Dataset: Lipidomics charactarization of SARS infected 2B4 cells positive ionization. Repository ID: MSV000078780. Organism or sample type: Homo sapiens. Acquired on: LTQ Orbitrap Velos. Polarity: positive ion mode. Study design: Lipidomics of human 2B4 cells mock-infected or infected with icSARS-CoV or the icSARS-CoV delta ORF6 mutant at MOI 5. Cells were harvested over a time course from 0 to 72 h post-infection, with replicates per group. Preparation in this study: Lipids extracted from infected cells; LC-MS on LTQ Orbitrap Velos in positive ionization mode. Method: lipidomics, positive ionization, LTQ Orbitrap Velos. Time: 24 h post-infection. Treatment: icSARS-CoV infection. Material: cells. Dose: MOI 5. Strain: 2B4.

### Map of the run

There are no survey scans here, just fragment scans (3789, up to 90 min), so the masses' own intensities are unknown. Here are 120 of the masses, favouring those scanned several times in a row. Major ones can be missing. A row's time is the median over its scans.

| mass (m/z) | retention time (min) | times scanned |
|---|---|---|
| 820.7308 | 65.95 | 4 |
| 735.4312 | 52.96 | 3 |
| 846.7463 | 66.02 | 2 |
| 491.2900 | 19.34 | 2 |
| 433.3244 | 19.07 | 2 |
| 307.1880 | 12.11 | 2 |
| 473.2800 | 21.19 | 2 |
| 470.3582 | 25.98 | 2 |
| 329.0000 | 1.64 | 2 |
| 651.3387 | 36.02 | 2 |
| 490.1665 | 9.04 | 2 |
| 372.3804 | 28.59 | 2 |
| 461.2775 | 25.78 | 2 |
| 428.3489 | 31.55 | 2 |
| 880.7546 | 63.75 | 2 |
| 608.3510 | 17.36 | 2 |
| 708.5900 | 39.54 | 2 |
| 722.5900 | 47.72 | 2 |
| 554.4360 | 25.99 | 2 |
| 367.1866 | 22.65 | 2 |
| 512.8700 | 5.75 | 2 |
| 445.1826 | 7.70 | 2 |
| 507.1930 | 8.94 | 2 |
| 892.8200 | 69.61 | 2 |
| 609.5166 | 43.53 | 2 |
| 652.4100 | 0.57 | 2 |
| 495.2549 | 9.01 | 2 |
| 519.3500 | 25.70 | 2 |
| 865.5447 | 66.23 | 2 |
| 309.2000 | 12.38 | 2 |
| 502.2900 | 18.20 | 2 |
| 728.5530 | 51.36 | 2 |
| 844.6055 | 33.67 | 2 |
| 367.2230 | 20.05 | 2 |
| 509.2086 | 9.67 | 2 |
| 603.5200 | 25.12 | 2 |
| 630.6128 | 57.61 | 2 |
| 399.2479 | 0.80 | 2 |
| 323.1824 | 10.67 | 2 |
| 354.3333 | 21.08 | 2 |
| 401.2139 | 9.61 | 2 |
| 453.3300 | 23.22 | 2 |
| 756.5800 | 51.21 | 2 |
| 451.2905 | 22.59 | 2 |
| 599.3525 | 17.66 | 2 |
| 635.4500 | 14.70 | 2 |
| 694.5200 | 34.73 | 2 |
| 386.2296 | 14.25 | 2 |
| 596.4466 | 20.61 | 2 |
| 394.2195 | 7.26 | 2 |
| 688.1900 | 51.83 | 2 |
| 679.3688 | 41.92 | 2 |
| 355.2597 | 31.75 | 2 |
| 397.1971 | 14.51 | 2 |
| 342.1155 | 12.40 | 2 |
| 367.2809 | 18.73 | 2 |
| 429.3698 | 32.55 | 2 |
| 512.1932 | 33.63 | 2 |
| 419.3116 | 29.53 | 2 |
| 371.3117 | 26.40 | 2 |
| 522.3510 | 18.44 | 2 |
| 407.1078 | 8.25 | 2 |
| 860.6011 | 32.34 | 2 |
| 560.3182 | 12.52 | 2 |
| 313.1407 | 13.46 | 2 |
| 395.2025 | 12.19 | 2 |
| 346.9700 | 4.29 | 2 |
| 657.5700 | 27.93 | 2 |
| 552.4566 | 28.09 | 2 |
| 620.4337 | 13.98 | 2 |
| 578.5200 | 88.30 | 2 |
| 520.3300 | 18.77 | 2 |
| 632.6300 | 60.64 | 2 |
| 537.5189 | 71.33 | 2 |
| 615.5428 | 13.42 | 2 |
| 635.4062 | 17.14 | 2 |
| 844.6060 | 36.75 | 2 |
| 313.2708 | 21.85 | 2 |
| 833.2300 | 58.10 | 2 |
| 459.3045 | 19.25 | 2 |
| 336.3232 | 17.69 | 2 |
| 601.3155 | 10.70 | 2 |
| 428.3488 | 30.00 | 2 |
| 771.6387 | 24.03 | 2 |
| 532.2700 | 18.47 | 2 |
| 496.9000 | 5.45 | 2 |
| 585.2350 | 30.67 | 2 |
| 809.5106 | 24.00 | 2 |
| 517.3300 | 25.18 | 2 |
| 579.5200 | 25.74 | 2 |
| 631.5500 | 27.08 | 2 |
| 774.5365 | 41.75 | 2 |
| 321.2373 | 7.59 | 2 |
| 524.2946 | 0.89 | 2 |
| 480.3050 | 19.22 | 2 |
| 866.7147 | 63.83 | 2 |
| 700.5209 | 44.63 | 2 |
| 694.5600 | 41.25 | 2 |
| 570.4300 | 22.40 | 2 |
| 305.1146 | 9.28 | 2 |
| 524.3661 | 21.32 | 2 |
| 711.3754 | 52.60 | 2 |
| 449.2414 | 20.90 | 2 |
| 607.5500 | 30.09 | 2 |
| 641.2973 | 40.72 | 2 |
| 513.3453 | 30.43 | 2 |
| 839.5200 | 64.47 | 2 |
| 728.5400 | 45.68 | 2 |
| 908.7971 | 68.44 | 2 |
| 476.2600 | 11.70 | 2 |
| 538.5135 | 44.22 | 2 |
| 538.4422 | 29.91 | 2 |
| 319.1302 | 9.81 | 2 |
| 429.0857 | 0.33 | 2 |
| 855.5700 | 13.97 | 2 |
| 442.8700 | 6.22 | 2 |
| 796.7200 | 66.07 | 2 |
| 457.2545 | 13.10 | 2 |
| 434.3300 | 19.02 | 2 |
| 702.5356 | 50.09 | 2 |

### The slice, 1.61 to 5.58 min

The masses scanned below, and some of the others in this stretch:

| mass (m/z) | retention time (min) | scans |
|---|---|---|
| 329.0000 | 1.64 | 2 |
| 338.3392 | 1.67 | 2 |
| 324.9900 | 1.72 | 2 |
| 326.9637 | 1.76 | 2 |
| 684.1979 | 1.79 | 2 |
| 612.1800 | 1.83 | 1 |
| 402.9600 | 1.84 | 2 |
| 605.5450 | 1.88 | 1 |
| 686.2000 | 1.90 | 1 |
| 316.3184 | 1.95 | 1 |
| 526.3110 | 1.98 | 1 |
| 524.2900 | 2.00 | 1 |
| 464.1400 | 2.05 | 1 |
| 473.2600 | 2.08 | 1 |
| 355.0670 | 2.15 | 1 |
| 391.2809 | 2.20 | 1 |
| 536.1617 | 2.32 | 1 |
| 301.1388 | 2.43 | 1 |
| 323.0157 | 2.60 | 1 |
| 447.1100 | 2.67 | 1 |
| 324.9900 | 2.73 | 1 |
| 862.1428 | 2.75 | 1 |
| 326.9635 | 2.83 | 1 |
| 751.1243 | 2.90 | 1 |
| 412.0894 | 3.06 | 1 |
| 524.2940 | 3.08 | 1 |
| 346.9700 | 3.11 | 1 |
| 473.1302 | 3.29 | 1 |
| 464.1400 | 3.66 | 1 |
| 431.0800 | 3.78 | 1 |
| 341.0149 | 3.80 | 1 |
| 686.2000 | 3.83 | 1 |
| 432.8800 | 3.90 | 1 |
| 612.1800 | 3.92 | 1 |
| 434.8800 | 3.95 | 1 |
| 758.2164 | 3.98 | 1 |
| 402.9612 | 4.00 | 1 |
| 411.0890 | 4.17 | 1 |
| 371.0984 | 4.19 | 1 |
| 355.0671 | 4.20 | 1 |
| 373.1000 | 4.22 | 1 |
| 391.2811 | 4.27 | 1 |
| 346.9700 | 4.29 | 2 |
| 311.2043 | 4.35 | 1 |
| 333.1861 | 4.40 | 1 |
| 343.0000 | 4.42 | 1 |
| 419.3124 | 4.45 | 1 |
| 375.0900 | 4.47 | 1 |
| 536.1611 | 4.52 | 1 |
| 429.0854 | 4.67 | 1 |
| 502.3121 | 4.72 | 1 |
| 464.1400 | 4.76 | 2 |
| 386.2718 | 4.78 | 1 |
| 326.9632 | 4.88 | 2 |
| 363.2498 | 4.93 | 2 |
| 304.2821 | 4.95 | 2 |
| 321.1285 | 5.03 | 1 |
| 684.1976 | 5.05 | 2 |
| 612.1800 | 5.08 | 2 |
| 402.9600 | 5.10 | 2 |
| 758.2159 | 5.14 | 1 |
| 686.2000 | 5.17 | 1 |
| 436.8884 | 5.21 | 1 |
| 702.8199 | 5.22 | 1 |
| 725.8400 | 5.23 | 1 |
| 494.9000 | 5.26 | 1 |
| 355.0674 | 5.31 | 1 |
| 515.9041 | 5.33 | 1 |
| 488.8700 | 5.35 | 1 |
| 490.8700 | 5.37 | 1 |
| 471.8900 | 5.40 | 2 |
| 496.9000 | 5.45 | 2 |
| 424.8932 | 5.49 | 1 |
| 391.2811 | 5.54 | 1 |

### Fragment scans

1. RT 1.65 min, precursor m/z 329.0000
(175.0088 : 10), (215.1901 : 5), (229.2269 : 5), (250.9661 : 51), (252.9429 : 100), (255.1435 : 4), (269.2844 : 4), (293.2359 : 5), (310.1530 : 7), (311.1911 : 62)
Reads as inorganic or metal-containing ion.

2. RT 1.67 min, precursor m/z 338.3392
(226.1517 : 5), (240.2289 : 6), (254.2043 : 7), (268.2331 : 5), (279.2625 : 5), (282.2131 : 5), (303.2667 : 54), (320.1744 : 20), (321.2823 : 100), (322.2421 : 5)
Ion formula C22H44NO+; adduct and structure open. A better scan would help confirm this. Much of the strong signal is not assigned to this ion.

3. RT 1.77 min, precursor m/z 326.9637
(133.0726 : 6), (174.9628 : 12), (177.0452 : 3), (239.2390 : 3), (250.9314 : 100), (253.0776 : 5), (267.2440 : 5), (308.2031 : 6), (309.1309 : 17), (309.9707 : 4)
Formula candidates: C10H9FKN2O3S2+ 0.51. Top candidate: [M+K]+ of C10H9FN2O3S2.

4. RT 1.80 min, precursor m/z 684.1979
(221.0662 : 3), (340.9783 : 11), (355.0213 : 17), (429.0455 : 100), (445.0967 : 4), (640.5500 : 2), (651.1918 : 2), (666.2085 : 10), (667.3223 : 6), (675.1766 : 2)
Reads as siloxane background ion. A better scan would help confirm this.

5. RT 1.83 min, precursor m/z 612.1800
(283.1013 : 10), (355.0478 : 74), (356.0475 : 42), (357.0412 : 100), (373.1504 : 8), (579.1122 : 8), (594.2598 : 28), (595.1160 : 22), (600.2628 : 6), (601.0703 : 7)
Reads as siloxane background ion. A better scan would help confirm this.

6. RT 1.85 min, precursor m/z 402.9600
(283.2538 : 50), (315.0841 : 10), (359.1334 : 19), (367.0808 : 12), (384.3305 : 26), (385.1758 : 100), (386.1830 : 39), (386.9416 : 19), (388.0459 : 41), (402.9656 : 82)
Reads as inorganic or metal-containing ion. A better scan would help confirm this.

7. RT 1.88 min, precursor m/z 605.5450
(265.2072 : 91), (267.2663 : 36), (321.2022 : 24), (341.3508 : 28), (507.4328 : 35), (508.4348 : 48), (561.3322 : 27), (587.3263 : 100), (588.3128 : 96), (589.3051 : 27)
Best ion formula, uncertain: C39H73O4+.

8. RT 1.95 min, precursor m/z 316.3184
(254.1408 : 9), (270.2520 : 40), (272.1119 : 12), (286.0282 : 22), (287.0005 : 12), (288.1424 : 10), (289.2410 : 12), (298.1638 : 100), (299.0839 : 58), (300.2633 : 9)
Best ion formula, uncertain: C19H42NO2+.

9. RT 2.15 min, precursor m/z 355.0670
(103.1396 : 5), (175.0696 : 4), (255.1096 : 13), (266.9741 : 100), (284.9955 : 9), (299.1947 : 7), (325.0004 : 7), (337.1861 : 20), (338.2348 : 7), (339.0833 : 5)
Reads as siloxane background ion. A better scan would help confirm this.

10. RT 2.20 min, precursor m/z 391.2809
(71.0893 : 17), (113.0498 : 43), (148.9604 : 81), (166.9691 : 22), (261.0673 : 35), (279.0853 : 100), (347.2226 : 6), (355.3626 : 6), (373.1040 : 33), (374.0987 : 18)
Best ion formula, uncertain: C24H39O4+. A better scan would help confirm this. Much of the strong signal is not assigned to this ion.

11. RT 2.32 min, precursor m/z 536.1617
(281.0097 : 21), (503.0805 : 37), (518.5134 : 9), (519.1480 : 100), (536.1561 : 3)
Reads as siloxane background ion. A better scan would help confirm this.

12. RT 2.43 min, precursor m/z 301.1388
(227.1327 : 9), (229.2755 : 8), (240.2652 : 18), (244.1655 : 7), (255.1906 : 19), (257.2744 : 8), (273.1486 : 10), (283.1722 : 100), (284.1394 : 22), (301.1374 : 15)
Best ion formula, uncertain: C16H22NaO4+. A better scan would help confirm this. Much of the strong signal is not assigned to this ion.

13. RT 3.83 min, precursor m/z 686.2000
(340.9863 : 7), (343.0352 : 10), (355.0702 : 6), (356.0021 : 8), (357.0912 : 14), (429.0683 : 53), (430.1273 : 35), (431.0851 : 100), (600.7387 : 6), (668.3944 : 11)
Formula candidates: C31H37NNaO15+ 0.32.

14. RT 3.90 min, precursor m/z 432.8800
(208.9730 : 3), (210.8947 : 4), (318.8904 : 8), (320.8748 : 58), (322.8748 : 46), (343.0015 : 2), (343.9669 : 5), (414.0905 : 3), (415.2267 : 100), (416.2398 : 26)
Reads as inorganic or metal-containing ion. A better scan would help confirm this.

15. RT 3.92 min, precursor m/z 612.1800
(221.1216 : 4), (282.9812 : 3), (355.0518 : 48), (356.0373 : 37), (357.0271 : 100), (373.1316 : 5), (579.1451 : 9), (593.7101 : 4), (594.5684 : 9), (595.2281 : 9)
Reads as siloxane background ion. A better scan would help confirm this.

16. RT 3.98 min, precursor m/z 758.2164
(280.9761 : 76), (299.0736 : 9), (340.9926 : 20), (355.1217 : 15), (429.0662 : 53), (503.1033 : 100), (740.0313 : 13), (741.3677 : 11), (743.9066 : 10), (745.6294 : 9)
Reads as siloxane background ion. A better scan would help confirm this.

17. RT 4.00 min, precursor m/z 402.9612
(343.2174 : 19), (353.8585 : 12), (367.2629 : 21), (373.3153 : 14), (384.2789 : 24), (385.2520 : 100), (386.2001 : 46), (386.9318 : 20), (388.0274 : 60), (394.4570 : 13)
Reads as inorganic or metal-containing ion. A better scan would help confirm this.

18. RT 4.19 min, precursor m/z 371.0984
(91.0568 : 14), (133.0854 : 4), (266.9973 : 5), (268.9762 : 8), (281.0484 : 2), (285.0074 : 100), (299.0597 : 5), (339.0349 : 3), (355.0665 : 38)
Reads as siloxane background ion. A better scan would help confirm this.

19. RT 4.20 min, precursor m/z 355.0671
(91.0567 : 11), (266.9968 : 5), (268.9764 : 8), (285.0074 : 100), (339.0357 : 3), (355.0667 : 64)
Reads as siloxane background ion.

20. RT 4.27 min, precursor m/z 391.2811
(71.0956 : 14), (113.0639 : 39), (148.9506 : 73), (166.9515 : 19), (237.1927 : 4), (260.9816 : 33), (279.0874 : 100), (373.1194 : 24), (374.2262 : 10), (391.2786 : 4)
Best ion formula, uncertain: C24H39O4+. A better scan would help confirm this. Much of the strong signal is not assigned to this ion.

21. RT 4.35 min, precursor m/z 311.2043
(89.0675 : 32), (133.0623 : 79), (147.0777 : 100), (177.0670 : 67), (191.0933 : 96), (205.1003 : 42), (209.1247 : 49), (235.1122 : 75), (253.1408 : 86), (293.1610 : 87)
Best ion formula, uncertain: C14H31O7+. A better scan would help confirm this. Much of the strong signal is not assigned to this ion.

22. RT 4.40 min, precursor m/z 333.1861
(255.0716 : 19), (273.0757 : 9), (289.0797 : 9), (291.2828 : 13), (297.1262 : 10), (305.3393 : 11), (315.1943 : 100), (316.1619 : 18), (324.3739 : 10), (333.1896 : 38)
Best ion formula, uncertain: C14H30NaO7+. This ion alone may not settle the call.

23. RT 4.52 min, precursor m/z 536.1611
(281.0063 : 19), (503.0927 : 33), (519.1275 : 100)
Reads as siloxane background ion. A better scan would help confirm this.

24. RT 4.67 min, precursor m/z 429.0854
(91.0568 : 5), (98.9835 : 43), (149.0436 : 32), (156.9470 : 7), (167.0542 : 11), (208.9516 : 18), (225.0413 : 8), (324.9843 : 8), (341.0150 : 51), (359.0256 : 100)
Reads as siloxane background ion.

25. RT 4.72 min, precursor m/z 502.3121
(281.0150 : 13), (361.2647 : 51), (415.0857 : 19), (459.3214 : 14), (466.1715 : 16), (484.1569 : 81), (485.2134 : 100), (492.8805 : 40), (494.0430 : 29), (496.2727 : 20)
Best ion formula, uncertain: C29H44NO6+. A better scan would help confirm this. Much of the strong signal is not assigned to this ion.

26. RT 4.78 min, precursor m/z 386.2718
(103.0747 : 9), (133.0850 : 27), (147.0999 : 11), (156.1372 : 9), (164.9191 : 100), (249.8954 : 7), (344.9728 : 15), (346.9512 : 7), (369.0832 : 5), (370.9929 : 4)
Best ion formula, uncertain: C17H40NO8+. Much of the strong signal is not assigned to this ion.

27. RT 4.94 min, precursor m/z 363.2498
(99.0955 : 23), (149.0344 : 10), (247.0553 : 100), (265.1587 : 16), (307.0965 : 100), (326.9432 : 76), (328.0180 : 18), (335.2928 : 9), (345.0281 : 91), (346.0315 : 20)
Best ion formula, uncertain: C22H35O4+. A better scan would help confirm this. Much of the strong signal is not assigned to this ion.

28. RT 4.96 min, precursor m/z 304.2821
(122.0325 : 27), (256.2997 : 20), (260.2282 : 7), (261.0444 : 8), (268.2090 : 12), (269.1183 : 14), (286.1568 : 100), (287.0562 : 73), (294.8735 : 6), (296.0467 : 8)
Ion formula C17H38NO3+; adduct and structure open. A better scan would help confirm this. Much of the strong signal is not assigned to this ion.

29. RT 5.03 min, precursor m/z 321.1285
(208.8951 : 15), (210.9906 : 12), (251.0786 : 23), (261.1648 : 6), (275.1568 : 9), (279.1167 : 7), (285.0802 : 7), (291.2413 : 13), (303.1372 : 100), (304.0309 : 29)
Best ion formula, uncertain: C15H22NaO6+. A better scan would help confirm this. Much of the strong signal is not assigned to this ion.

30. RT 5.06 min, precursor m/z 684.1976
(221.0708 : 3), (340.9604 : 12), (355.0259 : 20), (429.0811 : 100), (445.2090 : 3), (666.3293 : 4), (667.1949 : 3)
Reads as siloxane background ion. A better scan would help confirm this.

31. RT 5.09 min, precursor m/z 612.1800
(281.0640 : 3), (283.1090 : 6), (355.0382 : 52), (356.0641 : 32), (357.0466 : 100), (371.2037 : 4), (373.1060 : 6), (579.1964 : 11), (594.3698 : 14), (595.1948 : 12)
Reads as siloxane background ion. A better scan would help confirm this.

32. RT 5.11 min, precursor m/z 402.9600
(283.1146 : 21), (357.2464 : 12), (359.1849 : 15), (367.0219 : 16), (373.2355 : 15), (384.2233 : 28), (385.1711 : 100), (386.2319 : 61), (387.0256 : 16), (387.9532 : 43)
Reads as inorganic or metal-containing ion. A better scan would help confirm this.

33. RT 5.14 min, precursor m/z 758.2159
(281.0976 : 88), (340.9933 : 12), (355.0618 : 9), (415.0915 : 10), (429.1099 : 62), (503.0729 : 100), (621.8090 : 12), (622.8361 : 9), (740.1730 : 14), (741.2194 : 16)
Reads as siloxane background ion. A better scan would help confirm this.

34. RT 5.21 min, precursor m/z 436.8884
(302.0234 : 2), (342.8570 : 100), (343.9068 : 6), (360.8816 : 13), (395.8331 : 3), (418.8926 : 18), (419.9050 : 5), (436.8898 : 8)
Reads as inorganic or metal-containing ion.

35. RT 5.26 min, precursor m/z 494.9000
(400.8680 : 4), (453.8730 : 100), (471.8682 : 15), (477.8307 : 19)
Reads as inorganic or metal-containing ion. A better scan would help confirm this.

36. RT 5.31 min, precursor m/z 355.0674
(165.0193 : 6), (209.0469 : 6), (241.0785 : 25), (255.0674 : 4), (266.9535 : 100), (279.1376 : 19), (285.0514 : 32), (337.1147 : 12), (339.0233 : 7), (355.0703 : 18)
Reads as siloxane background ion. A better scan would help confirm this.

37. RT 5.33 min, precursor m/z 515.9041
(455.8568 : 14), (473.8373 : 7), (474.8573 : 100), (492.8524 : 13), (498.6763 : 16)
Reads as inorganic or metal-containing ion.

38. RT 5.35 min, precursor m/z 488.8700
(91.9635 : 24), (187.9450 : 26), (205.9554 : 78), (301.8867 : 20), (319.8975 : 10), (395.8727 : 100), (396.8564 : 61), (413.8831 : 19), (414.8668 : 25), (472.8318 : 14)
Reads as inorganic or metal-containing ion.

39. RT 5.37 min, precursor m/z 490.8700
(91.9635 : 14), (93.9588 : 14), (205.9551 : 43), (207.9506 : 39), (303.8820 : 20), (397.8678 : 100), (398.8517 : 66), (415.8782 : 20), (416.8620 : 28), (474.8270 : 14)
Reads as inorganic or metal-containing ion.

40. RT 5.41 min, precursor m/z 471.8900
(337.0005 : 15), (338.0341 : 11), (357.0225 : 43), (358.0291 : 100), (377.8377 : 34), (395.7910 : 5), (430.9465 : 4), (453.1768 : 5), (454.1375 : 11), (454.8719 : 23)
Reads as inorganic or metal-containing ion. A better scan would help confirm this.

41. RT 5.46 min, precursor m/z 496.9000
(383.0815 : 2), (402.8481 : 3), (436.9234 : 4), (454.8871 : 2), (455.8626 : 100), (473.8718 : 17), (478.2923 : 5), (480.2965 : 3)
Reads as inorganic or metal-containing ion. A better scan would help confirm this.

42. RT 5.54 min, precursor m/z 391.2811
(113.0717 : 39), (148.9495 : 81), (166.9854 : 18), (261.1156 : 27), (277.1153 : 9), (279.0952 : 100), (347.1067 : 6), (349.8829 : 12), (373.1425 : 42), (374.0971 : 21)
Best ion formula, uncertain: C24H39O4+. A better scan would help confirm this. Much of the strong signal is not assigned to this ion.

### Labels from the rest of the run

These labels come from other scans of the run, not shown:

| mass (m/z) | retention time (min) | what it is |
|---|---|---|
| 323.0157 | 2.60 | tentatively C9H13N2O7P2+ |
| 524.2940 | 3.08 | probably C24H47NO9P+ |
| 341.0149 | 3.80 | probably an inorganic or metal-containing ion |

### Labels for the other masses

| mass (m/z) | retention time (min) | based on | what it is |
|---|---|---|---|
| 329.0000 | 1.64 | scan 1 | probably an inorganic or metal-containing ion |
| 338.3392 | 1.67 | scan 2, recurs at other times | probably C22H44NO+ (the spectrum may be mixed) (perhaps background, or a peak's tail) |
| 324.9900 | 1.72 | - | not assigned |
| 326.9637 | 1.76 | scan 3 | not assigned |
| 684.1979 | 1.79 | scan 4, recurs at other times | probably a siloxane background ion (perhaps background, or a peak's tail) |
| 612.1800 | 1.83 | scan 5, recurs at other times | probably a siloxane background ion (perhaps background, or a peak's tail) |
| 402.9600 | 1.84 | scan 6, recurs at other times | probably an inorganic or metal-containing ion (perhaps background, or a peak's tail) |
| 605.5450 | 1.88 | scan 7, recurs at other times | tentatively C39H73O4+ (perhaps background, or a peak's tail) |
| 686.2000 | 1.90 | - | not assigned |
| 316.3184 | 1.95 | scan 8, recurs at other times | tentatively C19H42NO2+ (perhaps background, or a peak's tail) |
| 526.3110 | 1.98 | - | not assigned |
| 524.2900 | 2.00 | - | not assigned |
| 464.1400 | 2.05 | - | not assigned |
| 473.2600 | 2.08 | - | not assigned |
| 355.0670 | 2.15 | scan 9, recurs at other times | probably a siloxane background ion (perhaps background, or a peak's tail) |
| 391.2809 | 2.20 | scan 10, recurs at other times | tentatively C24H39O4+ (the spectrum may be mixed) (perhaps background, or a peak's tail) |
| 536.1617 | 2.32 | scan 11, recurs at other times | probably a siloxane background ion (perhaps background, or a peak's tail) |
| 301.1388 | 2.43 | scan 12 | tentatively C16H22NaO4+ (the spectrum may be mixed) |
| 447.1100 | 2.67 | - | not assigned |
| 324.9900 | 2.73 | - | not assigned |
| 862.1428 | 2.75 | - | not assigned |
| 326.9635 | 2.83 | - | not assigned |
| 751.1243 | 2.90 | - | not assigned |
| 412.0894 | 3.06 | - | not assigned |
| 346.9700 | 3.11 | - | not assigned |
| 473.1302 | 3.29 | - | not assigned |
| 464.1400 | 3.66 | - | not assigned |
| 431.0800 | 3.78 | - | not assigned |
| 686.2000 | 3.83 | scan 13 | not assigned |
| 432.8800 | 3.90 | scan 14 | probably an inorganic or metal-containing ion |
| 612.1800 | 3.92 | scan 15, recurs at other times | probably a siloxane background ion (perhaps background, or a peak's tail) |
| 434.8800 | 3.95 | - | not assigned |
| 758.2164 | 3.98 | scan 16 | probably a siloxane background ion |
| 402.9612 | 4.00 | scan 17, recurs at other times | probably an inorganic or metal-containing ion (perhaps background, or a peak's tail) |
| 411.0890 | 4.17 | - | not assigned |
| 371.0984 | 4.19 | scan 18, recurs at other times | probably a siloxane background ion (perhaps background, or a peak's tail) |
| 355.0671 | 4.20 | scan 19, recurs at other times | probably a siloxane background ion (perhaps background, or a peak's tail) |
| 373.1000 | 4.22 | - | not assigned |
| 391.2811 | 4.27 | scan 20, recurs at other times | tentatively C24H39O4+ (the spectrum may be mixed) (perhaps background, or a peak's tail) |
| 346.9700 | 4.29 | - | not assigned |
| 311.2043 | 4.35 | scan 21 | tentatively C14H31O7+ (the spectrum may be mixed) |
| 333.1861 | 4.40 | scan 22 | tentatively C14H30NaO7+ |
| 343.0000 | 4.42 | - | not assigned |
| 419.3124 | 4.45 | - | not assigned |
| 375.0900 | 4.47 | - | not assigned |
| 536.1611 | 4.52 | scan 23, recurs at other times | probably a siloxane background ion (perhaps background, or a peak's tail) |
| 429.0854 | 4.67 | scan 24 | probably a siloxane background ion |
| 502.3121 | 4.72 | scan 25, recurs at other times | tentatively C29H44NO6+ (the spectrum may be mixed) (perhaps background, or a peak's tail) |
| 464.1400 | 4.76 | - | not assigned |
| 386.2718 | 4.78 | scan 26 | tentatively C17H40NO8+ (the spectrum may be mixed) |
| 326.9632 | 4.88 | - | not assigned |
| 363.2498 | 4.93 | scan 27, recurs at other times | tentatively C22H35O4+ (the spectrum may be mixed) (perhaps background, or a peak's tail) |
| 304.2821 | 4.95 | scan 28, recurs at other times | probably C17H38NO3+ (the spectrum may be mixed) (perhaps background, or a peak's tail) |
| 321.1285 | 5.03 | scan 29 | tentatively C15H22NaO6+ (the spectrum may be mixed) |
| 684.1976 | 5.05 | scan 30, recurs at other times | probably a siloxane background ion (perhaps background, or a peak's tail) |
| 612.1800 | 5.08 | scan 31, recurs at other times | probably a siloxane background ion (perhaps background, or a peak's tail) |
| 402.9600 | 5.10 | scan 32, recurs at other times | probably an inorganic or metal-containing ion (perhaps background, or a peak's tail) |
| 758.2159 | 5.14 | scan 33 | probably a siloxane background ion |
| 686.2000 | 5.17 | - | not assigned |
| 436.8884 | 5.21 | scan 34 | probably an inorganic or metal-containing ion |
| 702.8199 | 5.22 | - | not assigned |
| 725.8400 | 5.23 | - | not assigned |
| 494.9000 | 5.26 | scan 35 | probably an inorganic or metal-containing ion |
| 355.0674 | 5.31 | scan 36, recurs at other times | probably a siloxane background ion (perhaps background, or a peak's tail) |
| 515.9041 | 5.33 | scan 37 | probably an inorganic or metal-containing ion |
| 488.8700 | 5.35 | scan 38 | probably an inorganic or metal-containing ion |
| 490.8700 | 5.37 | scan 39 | probably an inorganic or metal-containing ion |
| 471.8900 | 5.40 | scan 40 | probably an inorganic or metal-containing ion |
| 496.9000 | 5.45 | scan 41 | probably an inorganic or metal-containing ion |
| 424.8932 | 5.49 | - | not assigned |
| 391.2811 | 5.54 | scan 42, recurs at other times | tentatively C24H39O4+ (the spectrum may be mixed) (perhaps background, or a peak's tail) |